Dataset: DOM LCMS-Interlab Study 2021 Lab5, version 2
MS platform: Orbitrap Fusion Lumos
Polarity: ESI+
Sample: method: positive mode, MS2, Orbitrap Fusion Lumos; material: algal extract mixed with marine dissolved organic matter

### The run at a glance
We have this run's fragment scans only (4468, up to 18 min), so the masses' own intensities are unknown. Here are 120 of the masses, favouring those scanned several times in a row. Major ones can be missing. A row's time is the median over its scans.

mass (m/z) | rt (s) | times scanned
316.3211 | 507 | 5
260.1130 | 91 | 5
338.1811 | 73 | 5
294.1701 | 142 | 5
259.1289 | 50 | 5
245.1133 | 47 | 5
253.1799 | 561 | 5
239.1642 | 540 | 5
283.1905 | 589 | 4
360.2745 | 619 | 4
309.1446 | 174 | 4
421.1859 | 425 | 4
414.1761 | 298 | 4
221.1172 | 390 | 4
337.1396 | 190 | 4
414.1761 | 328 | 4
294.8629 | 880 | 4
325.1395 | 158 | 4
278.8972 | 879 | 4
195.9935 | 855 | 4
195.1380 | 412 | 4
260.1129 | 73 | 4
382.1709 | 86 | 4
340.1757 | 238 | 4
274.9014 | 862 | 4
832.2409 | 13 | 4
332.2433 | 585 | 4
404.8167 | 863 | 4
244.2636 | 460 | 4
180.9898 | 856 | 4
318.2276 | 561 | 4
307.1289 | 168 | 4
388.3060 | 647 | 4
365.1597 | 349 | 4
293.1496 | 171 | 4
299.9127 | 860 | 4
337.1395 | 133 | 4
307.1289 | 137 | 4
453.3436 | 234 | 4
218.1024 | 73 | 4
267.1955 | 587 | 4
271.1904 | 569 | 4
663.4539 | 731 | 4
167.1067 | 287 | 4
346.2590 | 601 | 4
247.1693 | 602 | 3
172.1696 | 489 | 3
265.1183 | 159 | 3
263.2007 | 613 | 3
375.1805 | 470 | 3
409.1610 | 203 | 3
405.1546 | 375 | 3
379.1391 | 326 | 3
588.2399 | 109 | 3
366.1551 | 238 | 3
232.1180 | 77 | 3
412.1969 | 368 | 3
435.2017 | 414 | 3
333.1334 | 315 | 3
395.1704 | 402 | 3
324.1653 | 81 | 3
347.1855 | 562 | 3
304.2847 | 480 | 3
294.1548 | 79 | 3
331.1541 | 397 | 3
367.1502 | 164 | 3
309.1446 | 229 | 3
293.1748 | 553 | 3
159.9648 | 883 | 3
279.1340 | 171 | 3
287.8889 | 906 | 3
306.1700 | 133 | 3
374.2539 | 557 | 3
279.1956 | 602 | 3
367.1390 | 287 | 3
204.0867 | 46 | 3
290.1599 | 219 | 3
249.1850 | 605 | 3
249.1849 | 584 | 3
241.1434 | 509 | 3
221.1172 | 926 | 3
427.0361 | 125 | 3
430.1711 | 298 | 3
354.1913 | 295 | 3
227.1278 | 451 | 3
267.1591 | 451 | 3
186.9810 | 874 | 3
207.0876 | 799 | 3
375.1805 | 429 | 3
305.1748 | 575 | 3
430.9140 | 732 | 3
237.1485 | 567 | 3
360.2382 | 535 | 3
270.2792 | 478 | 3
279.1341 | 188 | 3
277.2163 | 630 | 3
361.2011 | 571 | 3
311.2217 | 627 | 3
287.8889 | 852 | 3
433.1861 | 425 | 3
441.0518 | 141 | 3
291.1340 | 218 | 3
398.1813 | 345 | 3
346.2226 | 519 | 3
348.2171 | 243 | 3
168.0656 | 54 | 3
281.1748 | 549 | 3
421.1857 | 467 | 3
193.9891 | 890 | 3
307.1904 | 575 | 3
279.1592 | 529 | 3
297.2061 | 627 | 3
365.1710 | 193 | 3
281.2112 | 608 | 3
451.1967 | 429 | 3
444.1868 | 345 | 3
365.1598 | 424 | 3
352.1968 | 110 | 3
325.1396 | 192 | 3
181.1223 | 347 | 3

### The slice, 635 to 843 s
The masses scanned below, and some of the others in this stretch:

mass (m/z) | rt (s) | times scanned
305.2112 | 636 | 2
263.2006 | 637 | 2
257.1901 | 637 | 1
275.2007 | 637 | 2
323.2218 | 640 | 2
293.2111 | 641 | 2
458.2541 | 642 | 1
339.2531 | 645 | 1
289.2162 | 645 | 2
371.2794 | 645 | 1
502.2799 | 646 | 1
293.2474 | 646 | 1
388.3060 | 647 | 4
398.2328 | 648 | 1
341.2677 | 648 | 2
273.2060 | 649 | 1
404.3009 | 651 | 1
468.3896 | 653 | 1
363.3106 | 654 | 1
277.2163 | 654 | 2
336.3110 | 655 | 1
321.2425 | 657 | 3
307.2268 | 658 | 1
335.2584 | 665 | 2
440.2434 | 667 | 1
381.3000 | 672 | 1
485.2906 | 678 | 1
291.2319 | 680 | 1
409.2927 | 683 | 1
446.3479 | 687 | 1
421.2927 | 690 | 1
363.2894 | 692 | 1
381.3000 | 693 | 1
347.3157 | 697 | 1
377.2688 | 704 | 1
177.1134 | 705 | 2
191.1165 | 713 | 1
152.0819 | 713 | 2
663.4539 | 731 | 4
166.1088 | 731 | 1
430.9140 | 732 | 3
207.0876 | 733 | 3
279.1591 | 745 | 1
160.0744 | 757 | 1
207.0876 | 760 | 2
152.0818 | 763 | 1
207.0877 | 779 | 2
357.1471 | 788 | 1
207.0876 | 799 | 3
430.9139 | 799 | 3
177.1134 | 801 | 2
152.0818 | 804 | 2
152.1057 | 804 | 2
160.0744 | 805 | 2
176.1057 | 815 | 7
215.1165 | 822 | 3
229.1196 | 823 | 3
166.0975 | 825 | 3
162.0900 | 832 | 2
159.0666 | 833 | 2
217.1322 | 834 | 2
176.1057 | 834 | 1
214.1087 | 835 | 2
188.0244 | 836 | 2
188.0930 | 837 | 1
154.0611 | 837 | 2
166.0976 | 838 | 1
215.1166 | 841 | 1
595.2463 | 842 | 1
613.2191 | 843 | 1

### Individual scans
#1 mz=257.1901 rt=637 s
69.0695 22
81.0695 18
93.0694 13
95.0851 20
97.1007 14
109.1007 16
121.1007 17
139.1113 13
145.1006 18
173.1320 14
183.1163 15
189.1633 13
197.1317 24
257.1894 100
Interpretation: Composition C18H25O+; not identified further. Estimated probability 1.00.
Annotated peaks: 257.1894: precursor; 197.1317: C15H17+ loss of C3H8O; 189.1633: C14H21+ loss of C4H4O; 183.1163: C14H15+ loss of C4H10O; 173.1320: C13H17+ loss of C5H8O; 145.1006: C11H13+ loss of C7H12O; 139.1113: C9H15O+ loss of C9H10; 121.1007: C9H13+ loss of C9H12O; 109.1007: C8H13+ loss of C10H12O; 97.1007: C7H13+ loss of C11H12O; 95.0851: C7H11+ loss of C11H14O; 93.0694: C7H9+ loss of C11H16O; 81.0695: C6H9+ loss of C12H16O; 69.0695: C5H9+ loss of C13H16O

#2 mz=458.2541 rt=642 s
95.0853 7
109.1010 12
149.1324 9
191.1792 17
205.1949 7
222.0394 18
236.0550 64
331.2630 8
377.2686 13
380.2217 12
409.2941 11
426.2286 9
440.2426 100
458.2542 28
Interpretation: Composition C26H36NO6+; not identified further. Estimated probability 0.99.
Annotated peaks: 458.2542: precursor; 440.2426: C26H34NO5+ loss of H2O; 380.2217: C24H30NO3+ loss of C2H6O3; 236.0550: C11H10NO5+; 222.0394: C10H8NO5+; 205.1949: C15H25+; 191.1792: C14H23+; 149.1324: C11H17+; 109.1010: C8H13+; 95.0853: C7H11+

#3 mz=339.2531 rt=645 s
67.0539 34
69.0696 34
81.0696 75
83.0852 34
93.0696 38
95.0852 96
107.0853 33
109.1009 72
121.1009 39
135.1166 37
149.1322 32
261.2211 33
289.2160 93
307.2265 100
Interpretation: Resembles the [M+H-H2O]+ spectrum of FA 18:1;O methyl ester (m/z 295.2632); the precursor differs by +CO2. 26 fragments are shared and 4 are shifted. Ion formula C20H35O4+. The link is tentative.
Annotated peaks: 307.2265: C19H31O3+ loss of CH4O; 289.2160: C19H29O2+; 149.1322: C11H17+ loss of C9H18O4; 135.1166: C10H15+; 121.1009: C9H13+; 109.1009: C8H13+; 107.0853: C8H11+; 95.0852: C7H11+; 93.0696: C7H9+; 83.0852: C6H11+; 81.0696: C6H9+; 69.0696: C5H9+; 67.0539: C5H7+

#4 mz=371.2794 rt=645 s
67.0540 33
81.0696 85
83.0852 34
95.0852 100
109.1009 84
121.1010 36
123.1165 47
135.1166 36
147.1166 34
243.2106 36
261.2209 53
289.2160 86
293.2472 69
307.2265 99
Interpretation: Level 3: related to MG 18:3, with +H2O (+18.0106 Da). 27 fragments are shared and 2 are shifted. Ion formula C21H39O5+. Treat the relationship as a lead only.
Annotated peaks: 261.2209: C18H29O+; 243.2106: C18H27+; 147.1166: C11H15+; 135.1166: C10H15+; 123.1165: C9H15+; 121.1010: C9H13+; 109.1009: C8H13+; 95.0852: C7H11+; 83.0852: C6H11+; 81.0696: C6H9+; 67.0540: C5H7+

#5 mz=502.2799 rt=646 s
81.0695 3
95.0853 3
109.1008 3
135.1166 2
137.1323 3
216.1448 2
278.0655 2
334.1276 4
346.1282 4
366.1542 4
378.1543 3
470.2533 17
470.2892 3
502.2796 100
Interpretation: C28H40NO7+; most likely C28H39NO7 as [M+H]+. No structure assigned. Estimated probability 0.82.
Annotated peaks: 502.2796: precursor; 470.2533: C27H36NO6+ loss of CH4O; 378.1543: C19H24NO7+ loss of C9H16; 366.1542: C18H24NO7+ loss of C10H16; 346.1282: C18H20NO6+ loss of C10H20O; 334.1276: C17H20NO6+ loss of C11H20O; 278.0655: C13H12NO6+; 137.1323: C10H17+; 135.1166: C10H15+; 109.1008: C8H13+; 95.0853: C7H11+; 81.0695: C6H9+

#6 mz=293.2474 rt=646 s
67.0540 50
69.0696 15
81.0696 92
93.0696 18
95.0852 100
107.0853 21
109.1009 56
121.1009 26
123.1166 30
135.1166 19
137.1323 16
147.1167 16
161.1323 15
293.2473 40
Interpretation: Composition C19H33O2+; not identified further. Estimated probability 1.00. Likely class: Fatty Acyls.
Annotated peaks: 293.2473: precursor; 161.1323: C12H17+ loss of C7H16O2; 147.1167: C11H15+ loss of C8H18O2; 137.1323: C10H17+ loss of C9H16O2; 135.1166: C10H15+ loss of C9H18O2; 123.1166: C9H15+ loss of C10H18O2; 121.1009: C9H13+ loss of C10H20O2; 109.1009: C8H13+ loss of C11H20O2; 107.0853: C8H11+ loss of C11H22O2; 95.0852: C7H11+ loss of C12H22O2; 93.0696: C7H9+; 81.0696: C6H9+; 69.0696: C5H9+; 67.0540: C5H7+

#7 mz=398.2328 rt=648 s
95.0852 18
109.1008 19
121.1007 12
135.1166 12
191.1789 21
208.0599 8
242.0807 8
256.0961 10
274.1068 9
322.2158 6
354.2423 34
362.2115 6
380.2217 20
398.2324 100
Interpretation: Composition C24H32NO4+; not identified further. Estimated probability 0.99.
Annotated peaks: 398.2324: precursor; 380.2217: C24H30NO3+ loss of H2O; 362.2115: C24H28NO2+ loss of 2 H2O; 354.2423: C23H32NO2+ loss of CO2; 322.2158: C22H28NO+ loss of C2H4O3; 274.1068: C15H16NO4+ loss of C9H16; 256.0961: C15H14NO3+ loss of C9H18O; 242.0807: C14H12NO3+ loss of C10H20O; 208.0599: C10H10NO4+ loss of C14H22; 191.1789: C14H23+; 135.1166: C10H15+; 121.1007: C9H13+; 109.1008: C8H13+; 95.0852: C7H11+

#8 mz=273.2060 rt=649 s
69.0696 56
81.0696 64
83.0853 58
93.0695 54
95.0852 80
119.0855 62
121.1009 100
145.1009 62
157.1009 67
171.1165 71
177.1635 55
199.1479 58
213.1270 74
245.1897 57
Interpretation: Best ion formula, uncertain: C15H29O4+. Estimated probability 0.54.
Annotated peaks: 177.1635: C13H21+; 171.1165: C13H15+; 157.1009: C12H13+; 145.1009: C11H13+; 121.1009: C9H13+; 119.0855: C9H11+; 95.0852: C7H11+ loss of C8H18O4; 93.0695: C7H9+; 83.0853: C6H11+ loss of C9H18O4; 81.0696: C6H9+ loss of C9H20O4; 69.0696: C5H9+

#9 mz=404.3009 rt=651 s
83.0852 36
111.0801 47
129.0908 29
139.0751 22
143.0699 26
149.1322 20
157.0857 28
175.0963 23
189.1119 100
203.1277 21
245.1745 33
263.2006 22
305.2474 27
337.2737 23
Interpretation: C21H42NO6+; most likely C21H38O6 as [M+NH4]+. No structure assigned. Estimated probability 0.88.
Annotated peaks: 305.2474: C20H33O2+; 245.1745: C13H25O4+ loss of C8H17NO2; 203.1277: C10H19O4+; 189.1119: C9H17O4+; 175.0963: C8H15O4+; 157.0857: C8H13O3+; 149.1322: C11H17+; 143.0699: C7H11O3+; 139.0751: C8H11O2+; 129.0908: C7H13O2+; 111.0801: C7H11O+; 83.0852: C6H11+

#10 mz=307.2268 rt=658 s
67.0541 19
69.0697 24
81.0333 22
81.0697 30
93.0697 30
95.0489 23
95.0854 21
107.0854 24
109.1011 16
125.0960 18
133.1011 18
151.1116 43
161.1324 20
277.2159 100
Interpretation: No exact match. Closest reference: FA 18:3;O ([M+H]+ 295.2268), shifted by +12.0000 (+C). (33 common, 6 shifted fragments) Ion C19H31O3+, neutral C19H30O3. Treat the relationship as a lead only.
Annotated peaks: 277.2159: C18H29O2+ loss of CH2O; 161.1324: C12H17+ loss of C7H14O3; 151.1116: C10H15O+ loss of C9H16O2; 133.1011: C10H13+ loss of C9H18O3; 125.0960: C8H13O+ loss of C11H18O2; 109.1011: C8H13+ loss of C11H18O3; 107.0854: C8H11+; 95.0854: C7H11+; 95.0489: C6H7O+; 93.0697: C7H9+; 81.0697: C6H9+; 81.0333: C5H5O+; 69.0697: C5H9+; 67.0541: C5H7+

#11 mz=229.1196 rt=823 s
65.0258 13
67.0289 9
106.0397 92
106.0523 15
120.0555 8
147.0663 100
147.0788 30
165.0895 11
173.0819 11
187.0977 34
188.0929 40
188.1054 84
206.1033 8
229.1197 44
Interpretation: Best ion formula, uncertain: C11H13N6+. Estimated probability 0.57.
Annotated peaks: 229.1197: precursor; 188.1054: C10H12N4+•; 188.0929: C9H10N5+ loss of C2H3N; 187.0977: C10H11N4+ loss of CH2N2; 173.0819: C9H9N4+ loss of C2H4N2; 147.0788: C8H9N3+•; 147.0663: C7H7N4+ loss of C4H6N2; 120.0555: C6H6N3+ loss of C5H7N3; 106.0523: C6H6N2+•; 106.0397: C5H4N3+ loss of C6H9N3; 67.0289: C3H3N2+ loss of C8H10N4; 65.0258: C4H3N+•

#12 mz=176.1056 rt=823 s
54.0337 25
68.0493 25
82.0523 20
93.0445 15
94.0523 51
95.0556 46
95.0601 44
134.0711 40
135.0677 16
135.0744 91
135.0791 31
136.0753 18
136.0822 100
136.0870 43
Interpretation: Small ions: 136.0870 C7H10N3+, 134.0711 C7H8N3+, 68.0493 C4H6N+, 54.0337 C3H4N+.

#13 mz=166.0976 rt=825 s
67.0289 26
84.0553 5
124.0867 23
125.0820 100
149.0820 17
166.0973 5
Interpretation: Best ion formula, uncertain: C8H12N3O+. The call may need more than this one scan. Some main peaks are unassigned, so the spectrum may be mixed.

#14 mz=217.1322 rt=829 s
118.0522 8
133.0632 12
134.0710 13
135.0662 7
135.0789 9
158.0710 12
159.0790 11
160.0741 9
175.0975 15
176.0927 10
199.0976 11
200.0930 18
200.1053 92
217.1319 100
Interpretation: Mass differences fit NH3 to 200.1053. Small ions: 158.0710 C9H8N3+.

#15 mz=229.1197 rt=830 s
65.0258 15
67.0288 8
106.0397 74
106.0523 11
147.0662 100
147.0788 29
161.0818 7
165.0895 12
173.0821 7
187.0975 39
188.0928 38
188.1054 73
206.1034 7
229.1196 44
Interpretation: Best ion formula, uncertain: C11H13N6+. Estimated probability 0.57.
Annotated peaks: 229.1196: precursor; 188.1054: C10H12N4+•; 188.0928: C9H10N5+ loss of C2H3N; 187.0975: C10H11N4+ loss of CH2N2; 173.0821: C9H9N4+ loss of C2H4N2; 161.0818: C8H9N4+ loss of C3H4N2; 147.0788: C8H9N3+•; 147.0662: C7H7N4+ loss of C4H6N2; 106.0523: C6H6N2+•; 106.0397: C5H4N3+ loss of C6H9N3; 67.0288: C3H3N2+ loss of C8H10N4; 65.0258: C4H3N+•

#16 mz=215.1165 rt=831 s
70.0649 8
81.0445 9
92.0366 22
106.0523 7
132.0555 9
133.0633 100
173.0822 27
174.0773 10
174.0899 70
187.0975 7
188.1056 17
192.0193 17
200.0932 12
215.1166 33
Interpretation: Mass differences fit HCN to 188.1056. Small ions: 174.0773 C8H8N5+, 173.0822 C9H9N4+, 81.0445 C4H5N2+, 70.0649 C4H8N+.

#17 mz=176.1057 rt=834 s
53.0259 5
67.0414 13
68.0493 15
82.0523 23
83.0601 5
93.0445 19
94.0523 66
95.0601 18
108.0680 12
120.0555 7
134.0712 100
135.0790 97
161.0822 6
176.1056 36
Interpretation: Small ions: 161.0822 C8H9N4+, 134.0712 C7H8N3+, 120.0555 C6H6N3+, 68.0493 C4H6N+.

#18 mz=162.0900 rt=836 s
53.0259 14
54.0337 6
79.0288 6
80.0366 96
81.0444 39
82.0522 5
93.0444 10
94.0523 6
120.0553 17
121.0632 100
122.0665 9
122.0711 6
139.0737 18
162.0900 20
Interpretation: Small ions: 122.0711 C6H8N3+, 120.0553 C6H6N3+, 93.0444 C5H5N2+, 54.0337 C3H4N+.

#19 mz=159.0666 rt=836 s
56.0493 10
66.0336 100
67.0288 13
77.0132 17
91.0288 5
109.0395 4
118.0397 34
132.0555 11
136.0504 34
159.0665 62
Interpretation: Best ion formula, uncertain: C8H7N4+. Estimated probability 0.66.
Annotated peaks: 159.0665: precursor; 132.0555: C7H6N3+ loss of HCN; 118.0397: C6H4N3+ loss of C2H3N; 91.0288: C5H3N2+ loss of C3H4N2; 77.0132: C4HN2+ loss of C4H6N2; 67.0288: C3H3N2+ loss of C5H4N2; 66.0336: C4H4N+ loss of C4H3N3

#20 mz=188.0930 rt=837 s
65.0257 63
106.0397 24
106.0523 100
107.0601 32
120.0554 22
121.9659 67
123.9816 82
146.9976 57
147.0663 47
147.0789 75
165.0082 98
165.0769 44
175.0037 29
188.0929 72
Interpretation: Composition C9H10N5+; not identified further. A better scan would help confirm this.

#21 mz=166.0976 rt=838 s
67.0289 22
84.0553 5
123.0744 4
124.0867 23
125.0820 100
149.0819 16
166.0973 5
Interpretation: Best ion formula, uncertain: C8H12N3O+. The call may need more than this one scan. Some main peaks are unassigned, so the spectrum may be mixed.

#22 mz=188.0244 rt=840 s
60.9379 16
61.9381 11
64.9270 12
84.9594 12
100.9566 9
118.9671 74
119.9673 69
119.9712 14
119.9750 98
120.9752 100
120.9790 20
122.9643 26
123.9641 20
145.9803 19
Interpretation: Reads as inorganic or metal-containing ion. Estimated probability 0.80.

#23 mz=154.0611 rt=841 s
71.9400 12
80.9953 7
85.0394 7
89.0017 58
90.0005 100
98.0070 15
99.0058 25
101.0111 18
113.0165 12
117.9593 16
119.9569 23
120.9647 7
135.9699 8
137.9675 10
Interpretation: Composition C6H8N3O2+; not identified further. A better scan would help confirm this. Some main peaks are unassigned, so the spectrum may be mixed.

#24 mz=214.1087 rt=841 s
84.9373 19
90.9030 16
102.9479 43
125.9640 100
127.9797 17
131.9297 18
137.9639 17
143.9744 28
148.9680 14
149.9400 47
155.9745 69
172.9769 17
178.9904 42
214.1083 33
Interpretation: Composition C11H12N5+; not identified further. A better scan would help confirm this. Some main peaks are unassigned, so the spectrum may be mixed.

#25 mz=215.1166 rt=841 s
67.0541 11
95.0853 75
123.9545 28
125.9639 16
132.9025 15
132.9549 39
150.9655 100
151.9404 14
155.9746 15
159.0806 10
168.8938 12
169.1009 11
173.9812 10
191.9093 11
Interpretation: Small ions: 169.1009 C13H13+, 95.0853 C7H11+, 67.0541 C5H7+.

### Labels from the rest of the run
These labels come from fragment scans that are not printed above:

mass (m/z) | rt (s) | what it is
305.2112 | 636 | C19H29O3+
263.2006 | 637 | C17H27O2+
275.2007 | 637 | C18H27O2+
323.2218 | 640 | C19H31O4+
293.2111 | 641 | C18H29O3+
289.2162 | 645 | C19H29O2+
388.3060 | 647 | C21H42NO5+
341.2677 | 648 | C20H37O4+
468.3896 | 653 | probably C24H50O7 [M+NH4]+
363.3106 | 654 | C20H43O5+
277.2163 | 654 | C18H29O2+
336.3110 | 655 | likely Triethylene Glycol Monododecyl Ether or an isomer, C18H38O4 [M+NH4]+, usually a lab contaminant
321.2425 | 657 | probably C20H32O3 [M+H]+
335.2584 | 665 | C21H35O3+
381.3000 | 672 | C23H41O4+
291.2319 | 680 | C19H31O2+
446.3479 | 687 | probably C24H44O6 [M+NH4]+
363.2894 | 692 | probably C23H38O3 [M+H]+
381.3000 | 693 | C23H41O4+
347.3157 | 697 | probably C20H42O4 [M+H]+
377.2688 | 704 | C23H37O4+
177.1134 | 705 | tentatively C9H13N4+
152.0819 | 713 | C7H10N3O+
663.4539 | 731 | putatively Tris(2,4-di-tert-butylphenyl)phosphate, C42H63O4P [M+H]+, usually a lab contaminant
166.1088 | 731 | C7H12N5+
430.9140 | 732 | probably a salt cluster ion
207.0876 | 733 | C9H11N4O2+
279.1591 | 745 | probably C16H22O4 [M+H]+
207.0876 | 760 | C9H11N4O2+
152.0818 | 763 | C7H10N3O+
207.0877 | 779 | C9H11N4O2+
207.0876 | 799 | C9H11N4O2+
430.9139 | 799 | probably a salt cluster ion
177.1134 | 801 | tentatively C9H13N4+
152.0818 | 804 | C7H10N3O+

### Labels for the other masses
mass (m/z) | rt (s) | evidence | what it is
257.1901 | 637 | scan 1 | C18H25O+
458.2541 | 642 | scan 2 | C26H36NO6+
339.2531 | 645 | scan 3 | C20H35O4+
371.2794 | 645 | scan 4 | C21H39O5+
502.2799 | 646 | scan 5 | probably C28H39NO7 [M+H]+
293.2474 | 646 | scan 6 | C19H33O2+
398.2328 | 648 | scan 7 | C24H32NO4+
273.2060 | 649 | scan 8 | tentatively C15H29O4+
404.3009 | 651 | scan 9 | probably C21H38O6 [M+NH4]+
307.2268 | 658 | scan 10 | probably C19H30O3 [M+H]+
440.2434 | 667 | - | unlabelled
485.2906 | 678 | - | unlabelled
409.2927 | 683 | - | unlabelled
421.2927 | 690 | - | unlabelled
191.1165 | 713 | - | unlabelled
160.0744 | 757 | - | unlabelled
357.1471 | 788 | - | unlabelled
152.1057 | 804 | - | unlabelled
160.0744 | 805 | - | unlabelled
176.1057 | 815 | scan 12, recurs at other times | unlabelled (perhaps background, or a peak's tail)
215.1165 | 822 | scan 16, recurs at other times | unlabelled (perhaps background, or a peak's tail)
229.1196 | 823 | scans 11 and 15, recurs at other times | tentatively C11H13N6+ (perhaps background, or a peak's tail)
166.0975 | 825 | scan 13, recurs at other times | tentatively C8H12N3O+ (the spectrum may be mixed) (perhaps background, or a peak's tail)
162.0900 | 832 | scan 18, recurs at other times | unlabelled (perhaps background, or a peak's tail)
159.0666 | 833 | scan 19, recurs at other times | tentatively C8H7N4+ (perhaps background, or a peak's tail)
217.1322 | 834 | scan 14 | unlabelled
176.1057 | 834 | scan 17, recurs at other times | unlabelled (perhaps background, or a peak's tail)
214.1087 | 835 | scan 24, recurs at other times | probably C11H12N5+ (the spectrum may be mixed) (perhaps background, or a peak's tail)
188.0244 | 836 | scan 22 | probably an inorganic or metal-containing ion
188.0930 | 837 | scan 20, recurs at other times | probably C9H10N5+ (perhaps background, or a peak's tail)
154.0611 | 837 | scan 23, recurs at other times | probably C6H8N3O2+ (the spectrum may be mixed) (perhaps background, or a peak's tail)
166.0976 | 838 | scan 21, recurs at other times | tentatively C8H12N3O+ (the spectrum may be mixed) (perhaps background, or a peak's tail)
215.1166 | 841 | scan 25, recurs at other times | unlabelled (perhaps background, or a peak's tail)
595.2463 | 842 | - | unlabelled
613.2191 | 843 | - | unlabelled